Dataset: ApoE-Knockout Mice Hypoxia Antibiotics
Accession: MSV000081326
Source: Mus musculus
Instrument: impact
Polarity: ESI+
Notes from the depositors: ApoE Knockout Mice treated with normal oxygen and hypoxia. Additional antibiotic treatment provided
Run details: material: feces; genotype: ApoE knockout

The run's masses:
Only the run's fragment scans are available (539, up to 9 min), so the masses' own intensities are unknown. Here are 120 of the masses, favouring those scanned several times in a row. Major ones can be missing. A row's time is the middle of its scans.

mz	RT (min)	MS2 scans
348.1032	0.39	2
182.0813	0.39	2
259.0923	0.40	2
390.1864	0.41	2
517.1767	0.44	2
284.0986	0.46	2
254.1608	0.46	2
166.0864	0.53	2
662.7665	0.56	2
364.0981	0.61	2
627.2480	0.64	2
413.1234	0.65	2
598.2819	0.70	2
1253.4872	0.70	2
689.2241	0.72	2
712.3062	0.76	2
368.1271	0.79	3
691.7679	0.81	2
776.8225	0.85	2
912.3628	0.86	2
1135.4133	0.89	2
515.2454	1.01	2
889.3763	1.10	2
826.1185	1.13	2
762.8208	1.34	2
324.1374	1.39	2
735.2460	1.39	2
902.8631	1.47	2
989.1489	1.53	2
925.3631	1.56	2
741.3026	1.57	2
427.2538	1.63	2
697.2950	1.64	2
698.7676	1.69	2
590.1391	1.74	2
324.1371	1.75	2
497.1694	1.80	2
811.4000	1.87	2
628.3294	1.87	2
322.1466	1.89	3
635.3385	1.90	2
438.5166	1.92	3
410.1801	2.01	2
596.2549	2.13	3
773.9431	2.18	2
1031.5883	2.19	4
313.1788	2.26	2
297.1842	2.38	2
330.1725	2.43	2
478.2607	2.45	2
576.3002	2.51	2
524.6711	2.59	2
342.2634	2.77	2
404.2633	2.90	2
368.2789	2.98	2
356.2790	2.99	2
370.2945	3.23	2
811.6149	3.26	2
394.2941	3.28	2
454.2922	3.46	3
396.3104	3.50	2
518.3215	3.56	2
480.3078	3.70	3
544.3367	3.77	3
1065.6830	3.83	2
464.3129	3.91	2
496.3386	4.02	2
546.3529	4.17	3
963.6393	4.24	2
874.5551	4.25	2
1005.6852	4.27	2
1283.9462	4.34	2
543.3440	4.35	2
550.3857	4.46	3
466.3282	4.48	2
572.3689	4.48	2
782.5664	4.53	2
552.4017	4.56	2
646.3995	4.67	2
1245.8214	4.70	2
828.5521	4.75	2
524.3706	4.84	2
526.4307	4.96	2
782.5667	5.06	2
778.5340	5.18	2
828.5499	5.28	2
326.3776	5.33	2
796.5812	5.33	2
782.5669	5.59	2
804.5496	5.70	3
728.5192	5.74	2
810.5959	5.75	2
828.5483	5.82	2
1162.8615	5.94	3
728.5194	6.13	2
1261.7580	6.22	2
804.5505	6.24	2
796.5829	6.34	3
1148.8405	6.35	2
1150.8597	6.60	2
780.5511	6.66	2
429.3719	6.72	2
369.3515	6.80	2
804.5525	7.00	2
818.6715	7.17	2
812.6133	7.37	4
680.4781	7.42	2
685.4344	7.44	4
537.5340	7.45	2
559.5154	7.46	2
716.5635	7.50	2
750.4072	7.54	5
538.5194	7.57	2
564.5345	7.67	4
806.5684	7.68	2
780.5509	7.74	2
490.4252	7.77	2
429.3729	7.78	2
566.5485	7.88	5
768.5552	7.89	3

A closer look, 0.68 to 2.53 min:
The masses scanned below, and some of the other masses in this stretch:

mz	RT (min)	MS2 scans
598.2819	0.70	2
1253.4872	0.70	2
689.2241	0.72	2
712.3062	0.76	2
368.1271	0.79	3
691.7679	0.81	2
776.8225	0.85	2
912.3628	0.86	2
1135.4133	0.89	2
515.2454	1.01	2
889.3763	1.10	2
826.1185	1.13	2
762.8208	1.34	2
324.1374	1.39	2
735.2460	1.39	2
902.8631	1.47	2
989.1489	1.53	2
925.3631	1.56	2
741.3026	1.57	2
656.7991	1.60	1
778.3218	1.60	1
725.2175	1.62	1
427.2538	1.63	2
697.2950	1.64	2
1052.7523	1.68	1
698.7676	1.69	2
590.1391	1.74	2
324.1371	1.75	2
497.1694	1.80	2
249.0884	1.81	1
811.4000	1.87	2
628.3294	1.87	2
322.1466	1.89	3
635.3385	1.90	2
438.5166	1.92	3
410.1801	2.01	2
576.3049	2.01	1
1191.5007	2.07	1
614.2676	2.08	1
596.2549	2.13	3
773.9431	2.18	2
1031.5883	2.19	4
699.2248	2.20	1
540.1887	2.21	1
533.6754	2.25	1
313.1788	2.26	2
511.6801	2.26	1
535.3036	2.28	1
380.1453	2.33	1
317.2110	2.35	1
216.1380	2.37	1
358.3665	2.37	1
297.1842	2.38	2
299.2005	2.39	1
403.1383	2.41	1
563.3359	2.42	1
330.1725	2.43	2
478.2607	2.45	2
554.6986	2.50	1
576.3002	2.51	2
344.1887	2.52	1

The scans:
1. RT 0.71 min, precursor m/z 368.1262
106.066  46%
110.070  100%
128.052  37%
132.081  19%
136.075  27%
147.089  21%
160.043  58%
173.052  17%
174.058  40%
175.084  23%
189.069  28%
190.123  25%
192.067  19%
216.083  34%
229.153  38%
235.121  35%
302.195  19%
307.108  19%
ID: C16H22N3O5S+; most likely C16H21N3O5S as [M+H]+. No structure assigned. Class: Carboxylic acids and derivatives.
Fragment ions:
307.108 C15H19N2O3S+ (CH3NO2 lost)
235.121 C13H17NO3+•
216.083 C13H14NS+
192.067 C7H14NO3S+
190.123 C12H16NO+
174.058 C7H12NO2S+
160.043 C6H10NO2S+
136.075 C8H10NO+
132.081 C9H10N+
128.052 C6H10NS+
110.070 C5H8N3+
106.066 C7H8N+
Chance of each structure for C16H21N3O5S [M+H]+:
CC1(C)SC(C(NC(=O)C(N)c2ccccc2)C(=O)O)NC1C(=O)O: 0.53
something else: 0.47

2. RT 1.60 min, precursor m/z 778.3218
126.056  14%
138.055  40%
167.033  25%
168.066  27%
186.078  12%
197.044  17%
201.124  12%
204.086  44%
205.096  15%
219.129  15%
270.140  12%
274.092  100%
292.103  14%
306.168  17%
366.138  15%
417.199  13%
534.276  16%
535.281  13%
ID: Formula: undetermined. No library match.

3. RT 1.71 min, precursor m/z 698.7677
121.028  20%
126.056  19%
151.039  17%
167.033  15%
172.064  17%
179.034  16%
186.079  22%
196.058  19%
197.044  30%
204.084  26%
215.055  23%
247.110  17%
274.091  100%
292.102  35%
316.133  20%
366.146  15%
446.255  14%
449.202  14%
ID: Formula: undetermined. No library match.

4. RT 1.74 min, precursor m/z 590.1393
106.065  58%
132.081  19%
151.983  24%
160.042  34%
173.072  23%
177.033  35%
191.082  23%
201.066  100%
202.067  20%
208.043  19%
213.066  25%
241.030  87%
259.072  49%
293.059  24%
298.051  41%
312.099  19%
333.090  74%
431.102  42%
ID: C22H32N5O8S3+; most likely C22H31N5O8S3 as [M+H]+. No structure assigned.
Fragment ions:
191.082 C10H11N2O2+
160.042 C6H10NO2S+
132.081 C9H10N+
106.065 C7H8N+
Chance of each structure for C22H31N5O8S3 [M+H]+:
CC1(C)SC(C(NC(=O)C(N)c2ccccc2)C(=O)NC(CSSCC(N)C(=O)O)C(=O)O)NC1C(=O)O (in silico): 0.21
something else: 0.79

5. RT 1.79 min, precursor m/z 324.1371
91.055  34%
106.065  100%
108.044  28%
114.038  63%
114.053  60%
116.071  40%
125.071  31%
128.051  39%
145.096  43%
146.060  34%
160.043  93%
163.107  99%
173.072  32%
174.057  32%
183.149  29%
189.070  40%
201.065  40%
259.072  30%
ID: Likely CC1(C)SC(CNC(=O)C(N)c2ccccc2)NC1C(=O)O (C15H21N3O3S, [M+H]+).
Fragment ions:
201.065 C11H9N2O2+
189.070 C7H13N2O2S+ (*NCC1NC(C(=O)O)C(C)(C)S1)
183.149 C10H19N2O+
174.057 C7H12NO2S+ (*CC1NC(C(=O)O)C(C)(C)S1)
173.072 C10H9N2O+
163.107 C6H15N2O3+
160.043 C6H10NO2S+ (*C1NC(C(=O)O)C(C)(C)S1)
146.060 C9H8NO+
145.096 C6H13N2O2+
125.071 C6H9N2O+
116.071 C5H10NO2+
108.044 C6H6NO+
106.065 C7H8N+ (*C(N)c1ccccc1)
91.055 C7H7+ benzyl/tropylium
Chance of each structure for C15H21N3O3S [M+H]+:
CC1(C)SC(CNC(=O)C(N)c2ccccc2)NC1C(=O)O: 0.71
something else: 0.29

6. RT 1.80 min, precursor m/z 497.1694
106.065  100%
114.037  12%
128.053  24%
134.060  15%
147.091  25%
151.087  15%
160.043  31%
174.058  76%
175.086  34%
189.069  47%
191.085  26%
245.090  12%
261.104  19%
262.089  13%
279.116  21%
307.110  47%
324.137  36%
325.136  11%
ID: Reads as calcium adduct ion (CaC17H35N3O9S+).

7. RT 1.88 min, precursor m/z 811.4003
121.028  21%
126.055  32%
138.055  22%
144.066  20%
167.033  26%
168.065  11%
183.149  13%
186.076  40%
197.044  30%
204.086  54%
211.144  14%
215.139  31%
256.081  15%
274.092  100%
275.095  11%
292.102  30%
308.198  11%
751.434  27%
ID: Fragments with one fitting formula: 144.066 C6H10NO3+, 138.055 C7H8NO2+. Formula: undetermined. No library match.

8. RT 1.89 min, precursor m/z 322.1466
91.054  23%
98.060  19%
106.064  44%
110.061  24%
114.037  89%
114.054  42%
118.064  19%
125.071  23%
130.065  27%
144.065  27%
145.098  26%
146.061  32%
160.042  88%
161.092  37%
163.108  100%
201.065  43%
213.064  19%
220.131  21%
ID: Fragments with one fitting formula: 144.065 C6H10NO3+, 130.065 C9H8N+, 118.064 C8H8N+, 114.054 C5H8NO2+, 110.061 C6H8NO+, 91.054 C7H7+. Often a marker: 130.065 (indole methylene), 91.054 (benzyl or tropylium); isomers are possible. Formula: undetermined. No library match.

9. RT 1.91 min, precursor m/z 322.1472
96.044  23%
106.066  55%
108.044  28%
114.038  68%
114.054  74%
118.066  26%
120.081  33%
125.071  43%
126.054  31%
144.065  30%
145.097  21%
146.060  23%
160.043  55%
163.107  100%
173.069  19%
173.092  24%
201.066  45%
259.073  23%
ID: Fragments with one fitting formula: 144.065 C6H10NO3+, 120.081 C8H10N+, 114.054 C5H8NO2+. Often a marker: 120.081 (phenylalanine immonium); isomers are possible. Formula: undetermined. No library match.

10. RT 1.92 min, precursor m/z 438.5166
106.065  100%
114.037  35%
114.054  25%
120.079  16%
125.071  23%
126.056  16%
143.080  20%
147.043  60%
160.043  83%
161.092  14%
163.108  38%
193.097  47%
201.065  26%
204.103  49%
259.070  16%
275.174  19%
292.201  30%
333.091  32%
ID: Fragments with one fitting formula: 125.071 C6H9N2O+, 114.054 C5H8NO2+, 106.065 C7H8N+. Formula: undetermined. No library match.

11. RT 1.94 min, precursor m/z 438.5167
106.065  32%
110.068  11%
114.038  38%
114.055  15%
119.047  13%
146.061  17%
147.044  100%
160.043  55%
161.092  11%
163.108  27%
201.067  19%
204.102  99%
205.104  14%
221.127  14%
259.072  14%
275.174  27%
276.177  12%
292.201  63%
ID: Fragments with one fitting formula: 114.055 C5H8NO2+, 106.065 C7H8N+. Formula: undetermined. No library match.

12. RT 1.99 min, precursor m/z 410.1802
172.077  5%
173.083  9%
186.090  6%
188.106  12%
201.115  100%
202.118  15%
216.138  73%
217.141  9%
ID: Tentative composition C20H28NO8+. A better scan would help confirm this.
Fragment ions:
216.138 C14H18NO+
201.115 C13H15NO+•
188.106 C12H14NO+
186.090 C12H12NO+

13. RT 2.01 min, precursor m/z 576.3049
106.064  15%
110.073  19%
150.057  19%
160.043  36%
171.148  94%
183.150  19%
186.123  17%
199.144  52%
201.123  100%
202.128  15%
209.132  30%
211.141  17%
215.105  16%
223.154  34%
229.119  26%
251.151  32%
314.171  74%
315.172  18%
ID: Formula: undetermined. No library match.

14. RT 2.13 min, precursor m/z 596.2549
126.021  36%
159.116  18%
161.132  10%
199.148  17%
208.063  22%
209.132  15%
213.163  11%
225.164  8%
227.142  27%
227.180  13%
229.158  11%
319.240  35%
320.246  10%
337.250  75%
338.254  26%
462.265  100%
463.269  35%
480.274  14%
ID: Tentatively 3-Sulfocholyltaurine, CC(CCC(=O)NCCS(=O)(=O)O)C1CCC2C3C(O)CC4CC(OS(=O)(=O)O)CCC4(C)C3CC(O)C12C or a related isomer (C26H45NO10S2, [M+H]+). Class: Steroids and steroid derivatives.
Fragment ions:
462.265 C22H40NO9+
337.250 C24H33O+
319.240 C24H31+
229.158 C16H21O+
227.180 C17H23+
227.142 C16H19O+
225.164 C17H21+
213.163 C16H21+
209.132 C16H17+
208.063 C7H14NO4S+
199.148 C15H19+
161.132 C12H17+
159.116 C12H15+
126.021 C2H8NO3S+
Chance of each structure for C26H45NO10S2 [M+H]+:
3-Sulfocholyltaurine, CC(CCC(=O)NCCS(=O)(=O)O)C1CCC2C3C(O)CC4CC(OS(=O)(=O)O)CCC4(C)C3CC(O)C12C: 0.40
CC(CCC(=O)NCCS(=O)(=O)O)C1CCC2C3C(OS(=O)(=O)O)CC4CC(O)CCC4(C)C3CC(O)C12C: 0.13
CC(CCC(=O)NCCS(=O)(=O)O)C1CCC2C3C(OS(=O)(=O)O)C(O)C4CC(O)CCC4(C)C3CCC12C: 0.06
something else: 0.41

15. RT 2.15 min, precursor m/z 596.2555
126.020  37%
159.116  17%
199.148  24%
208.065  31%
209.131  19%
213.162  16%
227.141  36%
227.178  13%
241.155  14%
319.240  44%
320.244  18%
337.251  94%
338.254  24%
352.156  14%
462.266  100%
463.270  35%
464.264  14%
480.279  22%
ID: Tentatively 3-Sulfocholyltaurine, CC(CCC(=O)NCCS(=O)(=O)O)C1CCC2C3C(O)CC4CC(OS(=O)(=O)O)CCC4(C)C3CC(O)C12C or a related isomer (C26H45NO10S2, [M+H]+). Class: Steroids and steroid derivatives.
Fragment ions:
462.266 C22H40NO9+
352.156 C18H26NO4S+
337.251 C24H33O+
319.240 C24H31+
227.178 C17H23+
227.141 C16H19O+
213.162 C16H21+
209.131 C16H17+
208.065 C7H14NO4S+
199.148 C15H19+
159.116 C12H15+
Chance of each structure for C26H45NO10S2 [M+H]+:
3-Sulfocholyltaurine, CC(CCC(=O)NCCS(=O)(=O)O)C1CCC2C3C(O)CC4CC(OS(=O)(=O)O)CCC4(C)C3CC(O)C12C: 0.40
CC(CCC(=O)NCCS(=O)(=O)O)C1CCC2C3C(OS(=O)(=O)O)CC4CC(O)CCC4(C)C3CC(O)C12C: 0.13
CC(CCC(=O)NCCS(=O)(=O)O)C1CCC2C3C(OS(=O)(=O)O)C(O)C4CC(O)CCC4(C)C3CCC12C: 0.06
something else: 0.41

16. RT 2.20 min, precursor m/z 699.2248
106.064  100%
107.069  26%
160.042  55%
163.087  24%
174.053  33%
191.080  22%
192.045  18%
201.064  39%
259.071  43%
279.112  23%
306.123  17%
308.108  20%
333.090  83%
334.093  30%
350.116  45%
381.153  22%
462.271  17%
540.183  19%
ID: Likely CC1(C)SC(C(NC(=O)C(N)c2ccccc2)C(=O)NC(C(=O)NC2C(=O)N3C2SC(C)(C)C3C(=O)O)c2ccccc2)NC1C(=O)O or a close isomer (C32H38N6O8S2, [M+H]+). Class: Peptidomimetics.
Fragment ions:
191.080 C10H11N2O2+
163.087 C9H11N2O+
160.042 C6H10NO2S+
106.064 C7H8N+

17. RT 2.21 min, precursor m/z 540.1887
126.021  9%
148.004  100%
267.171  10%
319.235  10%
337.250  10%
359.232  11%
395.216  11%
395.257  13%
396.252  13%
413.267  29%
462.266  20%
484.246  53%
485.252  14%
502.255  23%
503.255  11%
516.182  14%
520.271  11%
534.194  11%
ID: Formula: undetermined. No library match.

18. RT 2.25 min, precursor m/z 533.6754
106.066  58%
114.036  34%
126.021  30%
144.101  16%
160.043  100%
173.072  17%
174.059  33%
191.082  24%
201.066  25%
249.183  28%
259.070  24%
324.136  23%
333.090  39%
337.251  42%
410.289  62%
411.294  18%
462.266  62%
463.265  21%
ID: Fragments with one fitting formula: 106.066 C7H8N+. Formula: undetermined. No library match.

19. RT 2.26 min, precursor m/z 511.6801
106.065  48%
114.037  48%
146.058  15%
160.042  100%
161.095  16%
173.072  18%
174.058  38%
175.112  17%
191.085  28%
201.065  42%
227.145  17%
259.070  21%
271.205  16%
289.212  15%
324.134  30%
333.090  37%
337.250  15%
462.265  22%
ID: Fragments with one fitting formula: 106.065 C7H8N+. Formula: undetermined. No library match.

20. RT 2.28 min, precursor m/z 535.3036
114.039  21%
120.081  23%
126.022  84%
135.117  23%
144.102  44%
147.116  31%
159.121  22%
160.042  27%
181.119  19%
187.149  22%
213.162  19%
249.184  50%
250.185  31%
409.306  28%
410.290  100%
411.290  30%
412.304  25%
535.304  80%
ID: C25H47N2O8S+; most likely C25H46N2O8S as [M+H]+. No structure assigned.
Fragment ions:
535.304 precursor
412.304 C23H42NO5+
249.184 C16H25O2+
213.162 C16H21+
160.042 C6H10NO2S+
147.116 C11H15+
144.102 C7H14NO2+
135.117 C10H15+
126.022 C2H8NO3S+
120.081 C8H10N+
Chance of each structure for C25H46N2O8S [M+H]+:
C[N+](C)(C)CC(CC(=O)[O-])OC(=O)CCCCCCCC=CCCCCCC(=O)NCCS(=O)(=O)O (in silico): 0.21
something else: 0.79

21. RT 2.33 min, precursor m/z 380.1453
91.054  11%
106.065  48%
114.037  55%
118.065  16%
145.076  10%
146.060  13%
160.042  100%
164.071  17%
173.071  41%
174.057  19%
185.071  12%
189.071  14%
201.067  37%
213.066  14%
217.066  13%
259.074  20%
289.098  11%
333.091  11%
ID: Fragments with one fitting formula: 118.065 C8H8N+, 106.065 C7H8N+, 91.054 C7H7+. Formula: undetermined. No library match.

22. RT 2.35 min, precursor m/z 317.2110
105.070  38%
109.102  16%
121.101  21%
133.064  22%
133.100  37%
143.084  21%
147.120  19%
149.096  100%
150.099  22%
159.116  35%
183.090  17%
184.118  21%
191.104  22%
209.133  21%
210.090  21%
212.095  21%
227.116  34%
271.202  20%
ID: C20H29O3+; most likely C20H28O3 as [M+H]+. No structure assigned. Some main peaks are unassigned, so the spectrum may be mixed.

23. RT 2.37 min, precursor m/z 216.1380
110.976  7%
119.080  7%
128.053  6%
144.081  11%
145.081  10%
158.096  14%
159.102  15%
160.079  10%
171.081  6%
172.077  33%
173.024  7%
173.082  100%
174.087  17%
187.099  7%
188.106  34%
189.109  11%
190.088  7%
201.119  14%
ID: C14H18NO+; most likely C14H17NO as [M+H]+. No structure assigned. A better scan would help confirm this.
Fragment ions:
188.106 C12H14NO+ (C2H4 lost)
173.082 C11H11NO+•
171.081 C12H11O+ (C2H7N lost)
158.096 C11H12N+ (C3H6O lost)
144.081 C10H10N+ (C4H8O lost)
Chance of each structure for C14H17NO [M+H]+:
2-butan-2-yl-1-methylquinolin-4-one, CCC(C)c1cc(=O)c2ccccc2n1C: 0.12
2-butyl-1-methylquinolin-4-one, CCCCc1cc(=O)c2ccccc2n1C (in silico): 0.05
something else: 0.83

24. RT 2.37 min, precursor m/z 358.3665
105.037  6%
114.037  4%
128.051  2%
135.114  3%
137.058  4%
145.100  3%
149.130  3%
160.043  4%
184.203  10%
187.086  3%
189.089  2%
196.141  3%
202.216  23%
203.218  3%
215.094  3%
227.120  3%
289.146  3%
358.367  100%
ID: Composition C22H48NO2+; not identified further. A better scan would help confirm this.

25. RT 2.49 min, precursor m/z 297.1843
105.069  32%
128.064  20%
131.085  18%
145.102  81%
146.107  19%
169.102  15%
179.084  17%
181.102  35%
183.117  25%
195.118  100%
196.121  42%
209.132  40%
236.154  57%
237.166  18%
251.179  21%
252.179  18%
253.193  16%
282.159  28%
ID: Composition C20H25O2+; not identified further.
Fragment ions:
282.159 C19H22O2+•
253.193 C19H25+ (CO2 lost)
251.179 C19H23+ (CH2O2 lost)
236.154 C18H20+•
209.132 C16H17+ (C4H8O2 lost)
183.117 C14H15+
181.102 C14H13+
179.084 C14H11+
145.102 C11H13+
131.085 C10H11+
105.069 C8H9+
Chance of each structure:
15-Hydroxy-6-en-dehydroabietic acid, CC(C)(O)c1ccc2c(c1)C=CC1C(C)(C(=O)O)CCCC21C as [M+H-H2O]+: 0.07
C=C(C)c1ccc2c(c1)C=CC1C(C)(C(=O)O)CCCC21C as [M+H]+: 0.05
something else: 0.88

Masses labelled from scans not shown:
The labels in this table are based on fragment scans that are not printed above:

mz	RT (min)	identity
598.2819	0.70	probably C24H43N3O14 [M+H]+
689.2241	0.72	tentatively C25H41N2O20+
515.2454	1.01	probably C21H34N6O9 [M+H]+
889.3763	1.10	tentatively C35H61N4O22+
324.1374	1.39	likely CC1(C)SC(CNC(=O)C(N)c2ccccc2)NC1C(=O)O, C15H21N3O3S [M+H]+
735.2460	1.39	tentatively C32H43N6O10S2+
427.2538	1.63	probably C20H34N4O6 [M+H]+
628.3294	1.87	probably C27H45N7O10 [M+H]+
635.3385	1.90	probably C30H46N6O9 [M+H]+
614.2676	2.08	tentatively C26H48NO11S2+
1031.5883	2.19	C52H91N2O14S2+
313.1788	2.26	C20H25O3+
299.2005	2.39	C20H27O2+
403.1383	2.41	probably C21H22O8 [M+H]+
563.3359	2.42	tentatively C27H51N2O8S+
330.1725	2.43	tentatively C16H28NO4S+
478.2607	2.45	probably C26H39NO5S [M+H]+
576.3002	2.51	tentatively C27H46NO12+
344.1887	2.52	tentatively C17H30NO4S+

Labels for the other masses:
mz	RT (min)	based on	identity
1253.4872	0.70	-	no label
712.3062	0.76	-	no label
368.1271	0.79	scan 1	probably C16H21N3O5S [M+H]+
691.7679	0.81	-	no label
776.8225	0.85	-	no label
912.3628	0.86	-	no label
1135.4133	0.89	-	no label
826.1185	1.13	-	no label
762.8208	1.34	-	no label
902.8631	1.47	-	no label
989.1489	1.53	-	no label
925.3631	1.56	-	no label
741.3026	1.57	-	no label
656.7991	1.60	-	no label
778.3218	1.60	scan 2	no label
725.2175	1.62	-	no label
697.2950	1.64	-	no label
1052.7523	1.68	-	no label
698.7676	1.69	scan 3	no label
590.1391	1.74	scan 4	probably C22H31N5O8S3 [M+H]+
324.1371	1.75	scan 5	likely CC1(C)SC(CNC(=O)C(N)c2ccccc2)NC1C(=O)O, C15H21N3O3S [M+H]+
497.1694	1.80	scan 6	probably a calcium adduct ion
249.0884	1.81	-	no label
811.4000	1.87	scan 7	no label
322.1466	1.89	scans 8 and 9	no label
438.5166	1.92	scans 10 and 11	no label
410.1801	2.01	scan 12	tentatively C20H28NO8+
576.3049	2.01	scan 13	no label
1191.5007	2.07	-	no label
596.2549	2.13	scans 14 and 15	tentatively 3-Sulfocholyltaurine or an isomer, C26H45NO10S2 [M+H]+
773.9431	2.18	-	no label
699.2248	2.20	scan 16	likely CC1(C)SC(C(NC(=O)C(N)c2ccccc2)C(=O)NC(C(=O)NC2C(=O)N3C2SC(C)(C)C3C(=O)O)c2ccccc2)NC1C(=O)O or an isomer, C32H38N6O8S2 [M+H]+
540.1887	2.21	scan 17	no label
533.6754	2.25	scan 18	no label
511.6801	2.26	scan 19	no label
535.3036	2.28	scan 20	probably C25H46N2O8S [M+H]+
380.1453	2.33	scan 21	no label
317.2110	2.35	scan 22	probably C20H28O3 [M+H]+ (the spectrum may be mixed)
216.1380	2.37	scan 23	probably C14H17NO [M+H]+
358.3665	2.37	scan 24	probably C22H48NO2+
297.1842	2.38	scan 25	C20H25O2+
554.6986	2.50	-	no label